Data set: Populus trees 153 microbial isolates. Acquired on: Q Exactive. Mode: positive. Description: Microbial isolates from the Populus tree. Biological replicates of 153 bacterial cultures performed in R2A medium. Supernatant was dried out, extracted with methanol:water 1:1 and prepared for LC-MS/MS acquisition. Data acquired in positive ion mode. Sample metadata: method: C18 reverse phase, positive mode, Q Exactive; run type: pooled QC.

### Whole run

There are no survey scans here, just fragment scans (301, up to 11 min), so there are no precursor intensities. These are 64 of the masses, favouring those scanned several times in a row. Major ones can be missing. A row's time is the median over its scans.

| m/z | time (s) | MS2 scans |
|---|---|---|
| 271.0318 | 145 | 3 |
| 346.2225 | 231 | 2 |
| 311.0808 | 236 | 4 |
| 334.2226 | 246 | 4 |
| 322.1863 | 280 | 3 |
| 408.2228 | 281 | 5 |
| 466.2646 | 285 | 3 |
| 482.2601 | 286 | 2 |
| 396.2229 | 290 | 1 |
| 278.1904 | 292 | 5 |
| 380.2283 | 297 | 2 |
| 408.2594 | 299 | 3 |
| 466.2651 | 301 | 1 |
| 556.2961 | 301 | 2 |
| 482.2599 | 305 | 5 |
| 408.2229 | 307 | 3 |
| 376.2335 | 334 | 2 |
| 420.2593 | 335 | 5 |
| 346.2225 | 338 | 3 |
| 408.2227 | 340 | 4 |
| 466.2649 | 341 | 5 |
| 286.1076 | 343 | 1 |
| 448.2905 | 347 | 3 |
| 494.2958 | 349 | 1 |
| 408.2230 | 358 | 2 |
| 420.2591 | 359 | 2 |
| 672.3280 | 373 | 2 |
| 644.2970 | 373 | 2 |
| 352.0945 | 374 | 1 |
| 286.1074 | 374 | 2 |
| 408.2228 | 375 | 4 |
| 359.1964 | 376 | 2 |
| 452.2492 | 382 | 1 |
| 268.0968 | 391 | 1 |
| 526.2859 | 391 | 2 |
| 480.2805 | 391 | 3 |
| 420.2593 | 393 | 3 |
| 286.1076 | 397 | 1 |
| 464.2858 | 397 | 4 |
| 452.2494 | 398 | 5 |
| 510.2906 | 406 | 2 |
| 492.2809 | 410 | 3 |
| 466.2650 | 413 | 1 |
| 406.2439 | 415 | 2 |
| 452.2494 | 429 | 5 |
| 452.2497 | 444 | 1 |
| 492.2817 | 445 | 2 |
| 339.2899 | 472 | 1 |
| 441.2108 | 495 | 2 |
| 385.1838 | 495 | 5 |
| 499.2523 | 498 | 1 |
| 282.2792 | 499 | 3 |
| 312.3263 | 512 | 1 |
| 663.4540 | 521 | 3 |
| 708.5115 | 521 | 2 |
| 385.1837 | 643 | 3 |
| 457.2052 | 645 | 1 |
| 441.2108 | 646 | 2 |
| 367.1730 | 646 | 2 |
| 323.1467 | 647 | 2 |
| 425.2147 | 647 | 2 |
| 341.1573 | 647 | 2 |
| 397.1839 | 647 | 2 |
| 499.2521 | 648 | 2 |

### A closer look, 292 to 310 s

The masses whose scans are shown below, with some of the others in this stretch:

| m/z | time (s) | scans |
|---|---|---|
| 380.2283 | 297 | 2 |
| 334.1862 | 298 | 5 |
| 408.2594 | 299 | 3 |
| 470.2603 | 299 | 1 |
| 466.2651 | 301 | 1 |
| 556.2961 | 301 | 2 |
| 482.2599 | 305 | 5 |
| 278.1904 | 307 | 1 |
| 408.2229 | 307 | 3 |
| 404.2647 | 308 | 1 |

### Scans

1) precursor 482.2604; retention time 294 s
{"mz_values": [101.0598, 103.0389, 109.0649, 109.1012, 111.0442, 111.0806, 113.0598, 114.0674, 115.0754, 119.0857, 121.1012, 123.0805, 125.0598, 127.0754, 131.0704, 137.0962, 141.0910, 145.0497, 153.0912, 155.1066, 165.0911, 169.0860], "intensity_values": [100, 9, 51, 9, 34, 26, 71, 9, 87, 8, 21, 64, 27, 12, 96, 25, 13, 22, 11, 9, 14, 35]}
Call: Formula candidates: C21H40NO11+, score 0.82. Top candidate: [M+NH4]+ of C21H36O11. Under C21H40NO11+: fragment formulas: 145.0497 C6H9O4+, 119.0857 C9H11+, 115.0754 C6H11O2+, 113.0598 C6H9O2+, 111.0806 C7H11O+, 111.0442 C6H7O2+, 109.1012 C8H13+, 109.0649 C7H9O+, 103.0389 C4H7O3+, 101.0598 C5H9O2+.

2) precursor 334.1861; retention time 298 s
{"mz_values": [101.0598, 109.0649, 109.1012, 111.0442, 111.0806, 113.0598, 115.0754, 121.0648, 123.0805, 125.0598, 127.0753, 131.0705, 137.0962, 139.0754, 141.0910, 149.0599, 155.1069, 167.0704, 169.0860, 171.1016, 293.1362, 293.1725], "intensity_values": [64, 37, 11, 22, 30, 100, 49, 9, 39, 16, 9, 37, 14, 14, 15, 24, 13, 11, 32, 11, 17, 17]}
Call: C15H28NO7+; most likely C15H24O7 as [M+NH4]+. No structure assigned. Estimated probability 0.88.
Annotated peaks:
  171.1016 C9H15O3+ (C6H13NO4 lost)
  167.0704 C9H11O3+
  149.0599 C9H9O2+
  121.0648 C8H9O+
  115.0754 C6H11O2+
  113.0598 C6H9O2+
  111.0806 C7H11O+
  111.0442 C6H7O2+
  109.1012 C8H13+
  109.0649 C7H9O+
  101.0598 C5H9O2+

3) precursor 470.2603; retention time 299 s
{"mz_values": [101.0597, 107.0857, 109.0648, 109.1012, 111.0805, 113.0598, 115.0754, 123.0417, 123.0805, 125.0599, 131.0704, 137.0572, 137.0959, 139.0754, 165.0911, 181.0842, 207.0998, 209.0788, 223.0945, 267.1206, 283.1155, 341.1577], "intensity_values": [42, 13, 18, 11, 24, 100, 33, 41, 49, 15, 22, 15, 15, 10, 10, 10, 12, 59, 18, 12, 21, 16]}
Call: Low-mass fragments fit 115.0754 C6H11O2+, 113.0598 C6H9O2+, 111.0805 C7H11O+, 109.1012 C8H13+, 109.0648 C7H9O+, 107.0857 C8H11+, 101.0597 C5H9O2+.

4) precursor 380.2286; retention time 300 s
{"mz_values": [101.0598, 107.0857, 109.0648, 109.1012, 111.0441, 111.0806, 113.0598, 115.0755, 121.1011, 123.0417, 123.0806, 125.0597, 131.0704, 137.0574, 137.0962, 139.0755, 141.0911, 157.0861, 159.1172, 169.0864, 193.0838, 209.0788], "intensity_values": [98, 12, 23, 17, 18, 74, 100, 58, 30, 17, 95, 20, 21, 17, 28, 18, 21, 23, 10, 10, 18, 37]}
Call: C17H34NO8+; most likely C17H30O8 as [M+NH4]+. No structure assigned. Estimated probability 0.85.
Annotated peaks:
  159.1172 C12H15+
  115.0755 C6H11O2+
  113.0598 C6H9O2+
  111.0806 C7H11O+
  111.0441 C6H7O2+
  109.1012 C8H13+
  109.0648 C7H9O+
  107.0857 C8H11+
  101.0598 C5H9O2+

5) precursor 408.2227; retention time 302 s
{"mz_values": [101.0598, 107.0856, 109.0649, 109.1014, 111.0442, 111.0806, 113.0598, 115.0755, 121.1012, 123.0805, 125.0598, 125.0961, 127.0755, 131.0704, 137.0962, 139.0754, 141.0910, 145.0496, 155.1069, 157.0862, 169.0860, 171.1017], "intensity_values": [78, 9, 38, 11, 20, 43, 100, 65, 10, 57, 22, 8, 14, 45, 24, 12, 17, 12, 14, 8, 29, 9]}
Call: C18H34NO9+; most likely C18H30O9 as [M+NH4]+. No structure assigned. Estimated probability 0.76.
Annotated peaks:
  171.1017 C9H15O3+
  145.0496 C6H9O4+
  115.0755 C6H11O2+
  113.0598 C6H9O2+
  111.0806 C7H11O+
  111.0442 C6H7O2+
  109.1014 C8H13+
  109.0649 C7H9O+
  107.0856 C8H11+
  101.0598 C5H9O2+

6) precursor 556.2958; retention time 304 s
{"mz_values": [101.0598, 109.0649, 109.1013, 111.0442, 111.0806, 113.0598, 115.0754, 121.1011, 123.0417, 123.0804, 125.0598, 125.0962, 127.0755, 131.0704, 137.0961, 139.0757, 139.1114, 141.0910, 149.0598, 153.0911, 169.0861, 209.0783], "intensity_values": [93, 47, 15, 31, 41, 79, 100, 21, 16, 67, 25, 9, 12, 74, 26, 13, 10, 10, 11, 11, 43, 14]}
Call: Formula candidates: C24H46NO13+, score 0.84. Top candidate: [M+NH4]+ of C24H42O13. Under C24H46NO13+: fragments: 149.0598 C9H9O2+, 139.1114 C9H15O+, 115.0754 C6H11O2+, 113.0598 C6H9O2+, 111.0806 C7H11O+, 111.0442 C6H7O2+, 109.1013 C8H13+, 109.0649 C7H9O+, 101.0598 C5H9O2+.

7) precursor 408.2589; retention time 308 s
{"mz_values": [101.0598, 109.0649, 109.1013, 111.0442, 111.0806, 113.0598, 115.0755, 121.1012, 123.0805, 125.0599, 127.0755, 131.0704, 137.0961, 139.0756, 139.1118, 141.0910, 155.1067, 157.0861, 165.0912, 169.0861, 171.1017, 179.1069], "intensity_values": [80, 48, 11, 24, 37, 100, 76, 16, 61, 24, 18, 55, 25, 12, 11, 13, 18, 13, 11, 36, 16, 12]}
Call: C19H38NO8+; most likely C19H34O8 as [M+NH4]+. No structure assigned. Estimated probability 0.77.
Annotated peaks:
  171.1017 C9H15O3+
  139.1118 C9H15O+
  115.0755 C6H11O2+
  113.0598 C6H9O2+
  111.0806 C7H11O+
  111.0442 C6H7O2+
  109.1013 C8H13+
  109.0649 C7H9O+
  101.0598 C5H9O2+

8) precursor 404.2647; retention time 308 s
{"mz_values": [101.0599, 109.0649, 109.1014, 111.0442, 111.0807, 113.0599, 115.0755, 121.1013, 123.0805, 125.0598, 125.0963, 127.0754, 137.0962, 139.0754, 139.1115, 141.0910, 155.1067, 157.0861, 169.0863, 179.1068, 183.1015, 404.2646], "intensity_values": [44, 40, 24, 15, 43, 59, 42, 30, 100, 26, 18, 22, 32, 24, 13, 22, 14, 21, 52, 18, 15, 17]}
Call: C20H38NO7+; most likely C20H34O7 as [M+NH4]+. No structure assigned. Estimated probability 0.85.
Annotated peaks:
  404.2646 C20H38NO7+ (precursor)
  183.1015 C10H15O3+
  139.1115 C9H15O+
  115.0755 C6H11O2+
  113.0599 C6H9O2+
  111.0807 C7H11O+
  111.0442 C6H7O2+
  109.1014 C8H13+
  109.0649 C7H9O+
  101.0599 C5H9O2+

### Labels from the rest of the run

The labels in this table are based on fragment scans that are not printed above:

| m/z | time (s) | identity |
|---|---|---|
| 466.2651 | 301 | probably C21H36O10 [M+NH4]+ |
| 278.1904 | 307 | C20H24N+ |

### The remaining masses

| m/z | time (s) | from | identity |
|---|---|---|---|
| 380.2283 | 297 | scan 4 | probably C17H30O8 [M+NH4]+ |
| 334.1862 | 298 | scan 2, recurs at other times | probably C15H24O7 [M+NH4]+ (perhaps background, or a peak's tail) |
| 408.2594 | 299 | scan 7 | probably C19H34O8 [M+NH4]+ |
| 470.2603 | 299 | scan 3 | no label |
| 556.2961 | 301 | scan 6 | no label |
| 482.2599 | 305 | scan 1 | no label |
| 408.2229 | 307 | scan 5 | probably C18H30O9 [M+NH4]+ |
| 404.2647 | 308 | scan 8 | probably C20H34O7 [M+NH4]+ |